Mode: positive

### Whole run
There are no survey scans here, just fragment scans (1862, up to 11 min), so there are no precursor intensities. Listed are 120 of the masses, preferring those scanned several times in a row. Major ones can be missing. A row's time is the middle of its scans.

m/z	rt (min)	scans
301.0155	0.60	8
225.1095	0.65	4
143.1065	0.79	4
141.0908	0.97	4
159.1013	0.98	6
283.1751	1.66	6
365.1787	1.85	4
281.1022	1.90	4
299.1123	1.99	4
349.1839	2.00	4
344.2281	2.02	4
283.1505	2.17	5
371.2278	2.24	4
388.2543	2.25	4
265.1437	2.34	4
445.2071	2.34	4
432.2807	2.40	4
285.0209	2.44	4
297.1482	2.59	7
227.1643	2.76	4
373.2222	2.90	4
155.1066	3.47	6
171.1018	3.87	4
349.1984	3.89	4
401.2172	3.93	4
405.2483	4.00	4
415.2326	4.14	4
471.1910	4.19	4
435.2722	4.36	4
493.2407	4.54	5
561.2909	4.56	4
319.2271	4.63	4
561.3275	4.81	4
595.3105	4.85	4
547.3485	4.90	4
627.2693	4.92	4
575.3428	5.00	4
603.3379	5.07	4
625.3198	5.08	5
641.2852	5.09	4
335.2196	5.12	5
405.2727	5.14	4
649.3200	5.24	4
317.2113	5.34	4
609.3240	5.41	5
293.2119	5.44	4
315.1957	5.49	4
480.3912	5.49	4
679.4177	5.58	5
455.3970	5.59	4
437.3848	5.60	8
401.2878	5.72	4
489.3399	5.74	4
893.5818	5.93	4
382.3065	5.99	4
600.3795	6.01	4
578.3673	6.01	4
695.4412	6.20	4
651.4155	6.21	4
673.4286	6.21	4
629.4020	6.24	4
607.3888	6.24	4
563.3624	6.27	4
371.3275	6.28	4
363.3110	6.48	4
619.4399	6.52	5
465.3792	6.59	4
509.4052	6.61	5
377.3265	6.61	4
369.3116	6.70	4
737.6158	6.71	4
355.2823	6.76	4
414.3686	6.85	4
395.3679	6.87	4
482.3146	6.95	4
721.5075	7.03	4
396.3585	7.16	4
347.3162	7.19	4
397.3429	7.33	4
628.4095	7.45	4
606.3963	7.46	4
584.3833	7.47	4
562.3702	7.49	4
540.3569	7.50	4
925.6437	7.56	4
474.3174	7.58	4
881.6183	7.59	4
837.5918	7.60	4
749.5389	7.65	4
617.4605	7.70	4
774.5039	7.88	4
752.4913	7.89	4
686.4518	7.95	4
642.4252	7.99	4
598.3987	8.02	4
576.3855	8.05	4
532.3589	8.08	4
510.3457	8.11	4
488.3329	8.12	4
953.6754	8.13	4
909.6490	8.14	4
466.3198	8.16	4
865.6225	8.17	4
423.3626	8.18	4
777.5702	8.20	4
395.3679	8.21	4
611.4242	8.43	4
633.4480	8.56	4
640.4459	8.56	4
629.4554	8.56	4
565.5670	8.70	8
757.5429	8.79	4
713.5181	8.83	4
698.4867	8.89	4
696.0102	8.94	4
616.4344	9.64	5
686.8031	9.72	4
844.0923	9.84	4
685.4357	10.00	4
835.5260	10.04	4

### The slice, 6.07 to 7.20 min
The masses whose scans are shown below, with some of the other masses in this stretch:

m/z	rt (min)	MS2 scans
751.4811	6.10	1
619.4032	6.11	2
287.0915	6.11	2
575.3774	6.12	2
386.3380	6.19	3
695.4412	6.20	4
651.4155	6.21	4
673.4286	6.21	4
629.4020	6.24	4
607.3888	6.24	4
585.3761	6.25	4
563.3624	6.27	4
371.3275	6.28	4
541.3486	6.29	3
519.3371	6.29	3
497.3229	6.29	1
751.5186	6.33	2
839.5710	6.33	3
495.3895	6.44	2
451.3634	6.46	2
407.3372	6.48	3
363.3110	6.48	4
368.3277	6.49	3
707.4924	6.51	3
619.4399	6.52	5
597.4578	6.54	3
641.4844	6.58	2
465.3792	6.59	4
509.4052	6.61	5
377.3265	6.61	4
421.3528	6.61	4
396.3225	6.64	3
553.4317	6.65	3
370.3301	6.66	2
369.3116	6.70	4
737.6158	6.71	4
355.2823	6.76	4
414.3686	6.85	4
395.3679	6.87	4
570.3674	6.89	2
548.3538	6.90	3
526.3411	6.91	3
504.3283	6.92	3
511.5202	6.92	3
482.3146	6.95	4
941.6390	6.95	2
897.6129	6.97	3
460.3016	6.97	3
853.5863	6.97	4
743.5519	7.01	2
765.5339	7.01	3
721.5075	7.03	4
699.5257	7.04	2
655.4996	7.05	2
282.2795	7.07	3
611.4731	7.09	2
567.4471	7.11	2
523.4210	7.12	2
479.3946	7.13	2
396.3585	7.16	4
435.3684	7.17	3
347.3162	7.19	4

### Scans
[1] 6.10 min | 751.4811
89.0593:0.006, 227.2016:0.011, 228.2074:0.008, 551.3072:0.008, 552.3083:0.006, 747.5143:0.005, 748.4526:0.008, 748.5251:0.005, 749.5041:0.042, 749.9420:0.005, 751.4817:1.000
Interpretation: Tentative composition C36H72NaO14+. This scan alone may not settle the call.

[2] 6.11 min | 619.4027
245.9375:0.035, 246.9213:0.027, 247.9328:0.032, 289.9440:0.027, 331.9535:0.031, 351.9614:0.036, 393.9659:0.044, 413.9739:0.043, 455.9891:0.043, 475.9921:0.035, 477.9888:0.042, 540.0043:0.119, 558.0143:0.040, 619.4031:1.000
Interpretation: Tentative composition C30H60NaO11+. This scan alone may not settle the call.

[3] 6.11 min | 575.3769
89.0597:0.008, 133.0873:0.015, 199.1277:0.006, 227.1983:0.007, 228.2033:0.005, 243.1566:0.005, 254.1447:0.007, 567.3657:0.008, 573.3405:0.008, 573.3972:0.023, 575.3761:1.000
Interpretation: Tentative composition C28H56NaO10+. This scan alone may not settle the call.

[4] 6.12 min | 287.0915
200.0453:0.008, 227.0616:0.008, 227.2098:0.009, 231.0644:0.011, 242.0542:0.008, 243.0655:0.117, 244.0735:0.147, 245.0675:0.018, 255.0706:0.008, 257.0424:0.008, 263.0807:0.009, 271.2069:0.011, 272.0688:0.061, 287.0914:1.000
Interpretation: Tentatively Lichexanthone, COc1cc(C)c2c(=O)c3c(O)cc(OC)cc3oc2c1 or a related isomer (C16H14O5, [M+H]+). This scan alone may not settle the call. (p = 0.52).
Possible structures for C16H14O5 [M+H]+ (probability): Lichexanthone, COc1cc(C)c2c(=O)c3c(O)cc(OC)cc3oc2c1 (32%) | 1,6-dihydroxy-3-methoxy-4,8-dimethylxanthen-9-one, COc1cc(O)c2c(=O)c3c(C)cc(O)cc3oc2c1C (20%) | 5,10-dihydroxy-8-methoxy-2,7-dimethylbenzo[h]chromen-4-one, COc1cc(O)c2c(cc(O)c3c(=O)cc(C)oc32)c1C (3%) | 1-hydroxy-6,8-dimethoxy-3-methylxanthone, COc1cc(OC)c2c(=O)c3c(O)cc(C)cc3oc2c1 (3%) | other (42%)
Fragment ions: 287.0914: C16H15O5+ precursor | 272.0688: C15H12O5+• | 244.0735: C14H12O4+• | 243.0655: C14H11O4+ loss of C2H4O | 231.0644: C13H11O4+ loss of C3H4O

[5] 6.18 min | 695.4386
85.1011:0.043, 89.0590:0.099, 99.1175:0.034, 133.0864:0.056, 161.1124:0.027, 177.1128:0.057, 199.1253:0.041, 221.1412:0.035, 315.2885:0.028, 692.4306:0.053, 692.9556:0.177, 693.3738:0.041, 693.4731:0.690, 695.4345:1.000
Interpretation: Small ions: 133.0864 C6H13O3+, 89.0590 C4H9O2+, 85.1011 C6H13+. No confident formula. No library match.

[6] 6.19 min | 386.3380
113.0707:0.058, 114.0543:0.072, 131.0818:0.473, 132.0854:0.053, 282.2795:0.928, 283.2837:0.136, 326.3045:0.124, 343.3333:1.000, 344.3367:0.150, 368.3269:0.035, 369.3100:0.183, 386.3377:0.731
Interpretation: Ion C21H44N3O3+, likely [M+H]+ of C21H43N3O3; structure open. (p = 0.98).
Possible structures for C21H43N3O3 [M+H]+ (probability): CCCCCCCCCCCCCCCC(=O)NCCN(CCO)C(N)=O (in silico) (21%) | other (79%)
Fragment ions: 386.3377: C21H44N3O3+ precursor | 369.3100: C21H41N2O3+ loss of NH3 | 326.3045: C20H40NO2+ loss of CH4N2O | 282.2795: C18H36NO+ | 131.0818: C5H11N2O2+ | 114.0543: C5H8NO2+ | 113.0707: C5H9N2O+

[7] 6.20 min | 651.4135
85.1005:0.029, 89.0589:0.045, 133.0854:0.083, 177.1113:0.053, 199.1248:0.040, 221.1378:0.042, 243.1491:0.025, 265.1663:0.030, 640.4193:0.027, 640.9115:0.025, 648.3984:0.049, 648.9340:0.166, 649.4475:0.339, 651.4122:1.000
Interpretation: Small ions: 89.0589 C4H9O2+, 85.1005 C6H13+. No confident formula. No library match.

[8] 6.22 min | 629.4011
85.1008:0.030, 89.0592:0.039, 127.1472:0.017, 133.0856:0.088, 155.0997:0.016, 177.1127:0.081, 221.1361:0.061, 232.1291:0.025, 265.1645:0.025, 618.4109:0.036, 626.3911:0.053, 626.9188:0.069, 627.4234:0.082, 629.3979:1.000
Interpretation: Small ions: 133.0856 C6H13O3+, 127.1472 C9H19+, 89.0592 C4H9O2+, 85.1008 C6H13+. No confident formula. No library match.

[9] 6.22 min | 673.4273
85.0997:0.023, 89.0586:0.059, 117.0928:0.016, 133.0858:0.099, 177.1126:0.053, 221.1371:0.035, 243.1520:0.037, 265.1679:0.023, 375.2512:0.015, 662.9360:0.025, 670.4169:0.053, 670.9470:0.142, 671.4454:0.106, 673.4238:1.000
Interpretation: Small ions: 133.0858 C6H13O3+. No confident formula. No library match.

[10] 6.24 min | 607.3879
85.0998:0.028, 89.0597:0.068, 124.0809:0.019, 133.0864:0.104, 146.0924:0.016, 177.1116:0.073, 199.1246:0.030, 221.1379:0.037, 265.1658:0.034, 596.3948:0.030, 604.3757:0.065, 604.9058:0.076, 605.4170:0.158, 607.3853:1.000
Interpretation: Small ions: 146.0924 C5H12N3O2+, 133.0864 C6H13O3+, 89.0597 C4H9O2+. No confident formula. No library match.

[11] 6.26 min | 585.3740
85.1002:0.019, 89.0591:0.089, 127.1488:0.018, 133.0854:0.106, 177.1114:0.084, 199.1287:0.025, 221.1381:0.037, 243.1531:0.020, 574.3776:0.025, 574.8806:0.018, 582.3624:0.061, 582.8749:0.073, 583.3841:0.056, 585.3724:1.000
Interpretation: Tentative composition C33H54NaO7+. This scan alone may not settle the call. (p = 0.69).
Fragment ions: 585.3724: C33H54NaO7+ precursor | 127.1488: C9H19+ | 85.1002: C6H13+

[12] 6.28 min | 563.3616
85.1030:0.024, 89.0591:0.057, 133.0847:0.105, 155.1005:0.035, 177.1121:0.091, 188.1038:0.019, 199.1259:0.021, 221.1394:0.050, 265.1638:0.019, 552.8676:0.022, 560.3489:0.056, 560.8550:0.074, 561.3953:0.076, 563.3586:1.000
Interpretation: Small ions: 89.0591 C4H9O2+. No confident formula. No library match.

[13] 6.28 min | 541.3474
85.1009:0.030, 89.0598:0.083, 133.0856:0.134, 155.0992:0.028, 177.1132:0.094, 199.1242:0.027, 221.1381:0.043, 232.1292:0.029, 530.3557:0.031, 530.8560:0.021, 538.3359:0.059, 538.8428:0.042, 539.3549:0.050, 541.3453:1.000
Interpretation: Small ions: 133.0856 C6H13O3+, 89.0598 C4H9O2+, 85.1009 C6H13+. No confident formula. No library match.

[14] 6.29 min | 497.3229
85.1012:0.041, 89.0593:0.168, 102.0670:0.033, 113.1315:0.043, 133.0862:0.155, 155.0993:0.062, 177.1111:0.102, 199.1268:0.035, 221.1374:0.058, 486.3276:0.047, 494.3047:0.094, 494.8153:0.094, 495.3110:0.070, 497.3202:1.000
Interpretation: Small ions: 133.0862 C6H13O3+, 89.0593 C4H9O2+, 85.1012 C6H13+. No confident formula. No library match.

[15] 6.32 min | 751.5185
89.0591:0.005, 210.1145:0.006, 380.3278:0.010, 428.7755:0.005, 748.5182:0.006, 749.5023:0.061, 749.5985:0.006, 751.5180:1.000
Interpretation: Tentative composition C43H77O6P2+. This scan alone may not settle the call.

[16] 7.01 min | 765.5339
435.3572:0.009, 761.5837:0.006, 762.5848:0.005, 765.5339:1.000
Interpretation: Tentative composition C38H78NaO13+. This ion alone may not settle the call.

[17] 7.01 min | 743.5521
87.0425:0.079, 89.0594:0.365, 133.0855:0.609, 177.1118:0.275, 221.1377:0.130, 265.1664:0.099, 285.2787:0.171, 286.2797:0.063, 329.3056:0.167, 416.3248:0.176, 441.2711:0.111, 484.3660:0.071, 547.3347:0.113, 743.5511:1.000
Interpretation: Ion C38H79O13+, likely [M+H]+ of C38H78O13; structure open. (p = 0.79). Likely class: Organooxygen compounds.
Possible structures for C38H78O13 [M+H]+ (probability): CCCCCCCCCCCCCCOCCOCCOCCOCCOCCOCCOCCOCCOCCOCCOCCOCCO (46%) | other (54%)
Fragment ions: 743.5511: C38H79O13+ precursor | 329.3056: C20H41O3+ | 285.2787: C18H37O2+ | 221.1377: C10H21O5+ | 177.1118: C8H17O4+ | 133.0855: C6H13O3+ | 89.0594: C4H9O2+

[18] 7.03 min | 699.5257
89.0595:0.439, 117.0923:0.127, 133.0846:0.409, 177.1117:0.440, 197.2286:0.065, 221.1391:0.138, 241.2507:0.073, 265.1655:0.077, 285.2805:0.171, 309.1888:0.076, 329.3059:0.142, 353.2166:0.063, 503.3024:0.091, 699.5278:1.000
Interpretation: Tentative composition C36H75O12+. This scan alone may not settle the call.

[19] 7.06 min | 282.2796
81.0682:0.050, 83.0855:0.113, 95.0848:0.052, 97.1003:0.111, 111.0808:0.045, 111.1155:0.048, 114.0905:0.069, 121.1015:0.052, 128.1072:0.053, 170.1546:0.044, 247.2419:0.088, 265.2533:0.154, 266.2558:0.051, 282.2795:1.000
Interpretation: Ion C18H36NO+, likely [M+H]+ of C18H35NO; structure open. (p = 0.87). Likely class: Fatty Acyls.
Fragment ions: 282.2795: C18H36NO+ precursor | 265.2533: C18H33O+ loss of NH3 | 247.2419: C18H31+ loss of H2O + NH3 | 170.1546: C10H20NO+ | 128.1072: C7H14NO+ | 121.1015: C9H13+ | 114.0905: C6H12NO+ | 111.0808: C7H11O+ | 97.1003: C7H13+ | 95.0848: C7H11+ | 83.0855: C6H11+

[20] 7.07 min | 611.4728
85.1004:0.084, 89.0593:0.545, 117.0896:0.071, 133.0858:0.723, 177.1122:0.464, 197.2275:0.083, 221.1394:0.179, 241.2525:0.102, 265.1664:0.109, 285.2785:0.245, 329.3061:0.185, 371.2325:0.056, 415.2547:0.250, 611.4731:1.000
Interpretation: Likely CCCCCCCCCCCCCCOCCOCCOCCOCCOCCOCCOCCOCCOCCO or a close isomer (C32H66O10, [M+H]+). (p = 0.72).
Fragment ions: 611.4731: C32H67O10+ precursor | 415.2547: C18H39O10+ | 285.2785: C18H37O2+ | 241.2525: C16H33O+ | 177.1122: C8H17O4+ | 133.0858: C6H13O3+ | 89.0593: C4H9O2+ | 85.1004: C6H13+

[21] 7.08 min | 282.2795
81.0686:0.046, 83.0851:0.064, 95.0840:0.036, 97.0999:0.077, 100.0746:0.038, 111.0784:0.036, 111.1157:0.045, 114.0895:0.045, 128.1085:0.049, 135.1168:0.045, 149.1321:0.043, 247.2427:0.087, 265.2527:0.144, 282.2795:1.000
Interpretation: Ion C18H36NO+, likely [M+H]+ of C18H35NO; structure open. This scan alone may not settle the call. (p = 0.79).
Fragment ions: 282.2795: C18H36NO+ precursor | 265.2527: C18H33O+ loss of NH3 | 247.2427: C18H31+ loss of H2O + NH3 | 149.1321: C11H17+ | 135.1168: C10H15+ | 111.1157: C8H15+ | 100.0746: C5H10NO+ | 83.0851: C6H11+

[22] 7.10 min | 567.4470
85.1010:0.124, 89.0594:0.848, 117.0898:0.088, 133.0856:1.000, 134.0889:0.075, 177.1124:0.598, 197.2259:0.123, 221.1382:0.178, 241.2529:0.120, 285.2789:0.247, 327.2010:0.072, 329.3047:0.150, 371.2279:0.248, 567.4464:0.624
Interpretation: Ion C30H63O9+, likely [M+H]+ of C30H62O9; structure open. (p = 0.96). Likely class: Organooxygen compounds.
Possible structures for C30H62O9 [M+H]+ (probability): CCCCCCCCCCCCCCOCCOCCOCCOCCOCCOCCOCCOCCO (49%) | other (51%)
Fragment ions: 567.4464: C30H63O9+ precursor | 371.2279: C16H35O9+ | 329.3047: C20H41O3+ | 327.2010: C14H31O8+ | 285.2789: C18H37O2+ | 241.2529: C16H33O+ | 221.1382: C10H21O5+ | 197.2259: C14H29+ | 177.1124: C8H17O4+ | 133.0856: C6H13O3+ | 89.0594: C4H9O2+ | 85.1010: C6H13+

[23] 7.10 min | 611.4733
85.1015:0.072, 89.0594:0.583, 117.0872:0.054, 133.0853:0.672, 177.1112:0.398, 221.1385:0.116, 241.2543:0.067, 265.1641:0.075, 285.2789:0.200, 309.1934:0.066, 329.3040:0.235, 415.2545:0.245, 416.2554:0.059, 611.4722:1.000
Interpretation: Likely CCCCCCCCCCCCCCOCCOCCOCCOCCOCCOCCOCCOCCOCCO or a close isomer (C32H66O10, [M+H]+). (p = 0.72).
Fragment ions: 611.4722: C32H67O10+ precursor | 415.2545: C18H39O10+ | 329.3040: C20H41O3+ | 285.2789: C18H37O2+ | 265.1641: C12H25O6+ | 221.1385: C10H21O5+ | 177.1112: C8H17O4+ | 133.0853: C6H13O3+ | 89.0594: C4H9O2+ | 85.1015: C6H13+

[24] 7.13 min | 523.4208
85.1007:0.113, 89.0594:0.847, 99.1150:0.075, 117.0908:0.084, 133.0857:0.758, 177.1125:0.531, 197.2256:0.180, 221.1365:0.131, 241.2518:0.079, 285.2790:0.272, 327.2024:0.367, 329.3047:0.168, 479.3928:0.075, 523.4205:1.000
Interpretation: Ion C28H59O8+, likely [M+H]+ of C28H58O8; structure open. (p = 0.96). Likely class: Organooxygen compounds.
Possible structures for C28H58O8 [M+H]+ (probability): CCCCCCCCCCCCCCOCCOCCOCCOCCOCCOCCOCCO (45%) | other (55%)
Fragment ions: 523.4205: C28H59O8+ precursor | 479.3928: C26H55O7+ loss of C2H4O | 329.3047: C20H41O3+ | 285.2790: C18H37O2+ | 241.2518: C16H33O+ | 197.2256: C14H29+ | 117.0908: C6H13O2+ | 85.1007: C6H13+

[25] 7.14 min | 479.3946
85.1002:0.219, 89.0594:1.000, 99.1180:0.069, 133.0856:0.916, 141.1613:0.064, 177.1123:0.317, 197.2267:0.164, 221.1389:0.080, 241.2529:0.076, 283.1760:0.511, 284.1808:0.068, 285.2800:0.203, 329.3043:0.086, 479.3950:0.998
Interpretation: Ion C26H55O7+, likely [M+H]+ of C26H54O7; structure open. (p = 0.99).
Possible structures for C26H54O7 [M+H]+ (probability): 3,6,9,12,15,18-Hexaoxadotriacontan-1-ol, CCCCCCCCCCCCCCOCCOCCOCCOCCOCCOCCO (47%) | other (53%)
Fragment ions: 479.3950: C26H55O7+ precursor | 329.3043: C20H41O3+ | 283.1760: C12H27O7+ | 241.2529: C16H33O+ | 197.2267: C14H29+ | 85.1002: C6H13+

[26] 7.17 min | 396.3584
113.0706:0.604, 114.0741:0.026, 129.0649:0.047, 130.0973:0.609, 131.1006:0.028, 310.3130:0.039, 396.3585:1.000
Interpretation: Ion C23H46N3O2+, likely [M+H]+ of C23H45N3O2; structure open. (p = 0.90).
Possible structures for C23H45N3O2 [M+H]+ (probability): CCCCCCCCCCCCCCCCCC(=O)NCCN1CCNC1=O (in silico) (20%) | other (80%)
Fragment ions: 396.3585: C23H46N3O2+ precursor | 130.0973: C5H12N3O+ | 129.0649: C5H9N2O2+ | 113.0706: C5H9N2O+

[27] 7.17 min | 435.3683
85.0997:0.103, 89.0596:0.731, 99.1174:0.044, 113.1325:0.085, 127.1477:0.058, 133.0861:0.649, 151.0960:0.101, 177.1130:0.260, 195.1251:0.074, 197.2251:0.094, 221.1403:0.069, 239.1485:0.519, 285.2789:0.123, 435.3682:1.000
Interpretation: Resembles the [M+H]+ spectrum of Laureth-5 (CCCCCCCCCCCCOCCOCCOCCOCCOCCO, m/z 407.3367); the precursor differs by +C2H4. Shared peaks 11, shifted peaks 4. Likely C24H50O6, observed as [M+H]+. Likely change: C2H4 more (chain two carbons longer, or two methyls). Treat the relationship as a lead only.
Fragment ions: 239.1485: C10H23O6+ | 197.2251: C14H29+ | 151.0960: C6H15O4+ | 127.1477: C9H19+ | 113.1325: C8H17+ | 99.1174: C7H15+

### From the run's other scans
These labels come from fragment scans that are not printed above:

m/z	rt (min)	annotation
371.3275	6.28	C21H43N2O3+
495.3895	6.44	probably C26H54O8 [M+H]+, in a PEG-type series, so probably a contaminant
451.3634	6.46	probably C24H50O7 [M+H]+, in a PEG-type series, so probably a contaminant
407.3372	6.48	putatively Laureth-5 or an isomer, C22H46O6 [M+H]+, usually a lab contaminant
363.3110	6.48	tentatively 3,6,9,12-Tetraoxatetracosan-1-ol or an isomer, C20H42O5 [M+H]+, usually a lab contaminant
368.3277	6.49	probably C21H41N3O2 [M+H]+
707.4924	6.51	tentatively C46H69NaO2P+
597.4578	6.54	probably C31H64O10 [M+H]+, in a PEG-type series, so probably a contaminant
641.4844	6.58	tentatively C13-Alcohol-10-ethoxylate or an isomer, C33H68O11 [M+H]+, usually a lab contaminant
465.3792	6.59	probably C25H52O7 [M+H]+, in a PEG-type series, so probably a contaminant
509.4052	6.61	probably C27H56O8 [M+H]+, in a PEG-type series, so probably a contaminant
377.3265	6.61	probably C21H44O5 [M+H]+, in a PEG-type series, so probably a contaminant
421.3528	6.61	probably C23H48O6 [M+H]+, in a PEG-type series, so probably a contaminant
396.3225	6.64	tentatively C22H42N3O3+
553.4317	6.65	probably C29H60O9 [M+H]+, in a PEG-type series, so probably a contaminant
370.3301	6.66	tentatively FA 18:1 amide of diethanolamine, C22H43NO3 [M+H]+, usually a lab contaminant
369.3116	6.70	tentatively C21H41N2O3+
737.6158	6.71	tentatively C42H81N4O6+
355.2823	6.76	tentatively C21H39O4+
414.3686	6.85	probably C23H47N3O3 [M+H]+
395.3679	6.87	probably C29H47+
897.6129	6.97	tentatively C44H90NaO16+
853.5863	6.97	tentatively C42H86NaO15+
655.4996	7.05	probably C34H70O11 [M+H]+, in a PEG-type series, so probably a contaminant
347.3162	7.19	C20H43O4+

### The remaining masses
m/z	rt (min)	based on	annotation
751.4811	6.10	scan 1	tentatively C36H72NaO14+
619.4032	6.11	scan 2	tentatively C30H60NaO11+
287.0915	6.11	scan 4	tentatively Lichexanthone or an isomer, C16H14O5 [M+H]+
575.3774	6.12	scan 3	tentatively C28H56NaO10+
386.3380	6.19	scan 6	probably C21H43N3O3 [M+H]+
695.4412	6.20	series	probably an ethoxylated polymer, one of a series with steps of C2H4O
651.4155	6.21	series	probably an ethoxylated polymer, one of a series with steps of C2H4O
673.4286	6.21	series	probably an ethoxylated polymer, one of a series with steps of C2H4O
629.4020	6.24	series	probably an ethoxylated polymer, one of a series with steps of C2H4O
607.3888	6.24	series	probably an ethoxylated polymer, one of a series with steps of C2H4O
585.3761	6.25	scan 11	tentatively C33H54NaO7+, in a PEG-type series, so probably a contaminant
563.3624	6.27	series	probably an ethoxylated polymer, one of a series with steps of C2H4O
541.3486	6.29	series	probably an ethoxylated polymer, one of a series with steps of C2H4O
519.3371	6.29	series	probably an ethoxylated polymer, one of a series with steps of C2H4O
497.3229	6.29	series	probably an ethoxylated polymer, one of a series with steps of C2H4O
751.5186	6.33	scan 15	tentatively C43H77O6P2+
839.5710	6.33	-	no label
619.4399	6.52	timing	probably [M+Na]+ of the molecule that gives 597.4578 (C31H64O10), in a PEG-type series, so probably a contaminant
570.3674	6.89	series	probably an ethoxylated polymer, one of a series with steps of C2H4O
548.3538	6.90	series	probably an ethoxylated polymer, one of a series with steps of C2H4O
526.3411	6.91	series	probably an ethoxylated polymer, one of a series with steps of C2H4O
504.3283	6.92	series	probably an ethoxylated polymer, one of a series with steps of C2H4O
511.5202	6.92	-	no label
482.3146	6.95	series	probably an ethoxylated polymer, one of a series with steps of C2H4O
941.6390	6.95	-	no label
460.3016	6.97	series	probably an ethoxylated polymer, one of a series with steps of C2H4O
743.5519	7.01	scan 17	probably C38H78O13 [M+H]+, in a PEG-type series, so probably a contaminant
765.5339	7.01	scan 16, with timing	probably [M+Na]+ of the molecule that gives 743.5519 (C38H78O13), in a PEG-type series, so probably a contaminant
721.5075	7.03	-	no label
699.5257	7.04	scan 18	tentatively C36H75O12+, in a PEG-type series, so probably a contaminant
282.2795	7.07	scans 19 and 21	probably C18H35NO [M+H]+
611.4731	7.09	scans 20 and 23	likely CCCCCCCCCCCCCCOCCOCCOCCOCCOCCOCCOCCOCCOCCO or an isomer, C32H66O10 [M+H]+, usually a lab contaminant
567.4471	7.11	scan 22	probably C30H62O9 [M+H]+, in a PEG-type series, so probably a contaminant
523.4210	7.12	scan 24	probably C28H58O8 [M+H]+, in a PEG-type series, so probably a contaminant
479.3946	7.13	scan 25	probably C26H54O7 [M+H]+, in a PEG-type series, so probably a contaminant
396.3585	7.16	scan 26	probably C23H45N3O2 [M+H]+
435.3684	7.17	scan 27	probably C24H50O6 [M+H]+, in a PEG-type series, so probably a contaminant

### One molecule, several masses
- At 6.54 min, 2 masses probably come from one molecule, C31H64O10, in a PEG-type series, so probably a contaminant: 597.4578 [M+H]+ and 619.4399 [M+Na]+.
- At 7.01 min, 2 masses probably come from one molecule, C38H78O13, in a PEG-type series, so probably a contaminant: 743.5519 [M+H]+ and 765.5339 [M+Na]+.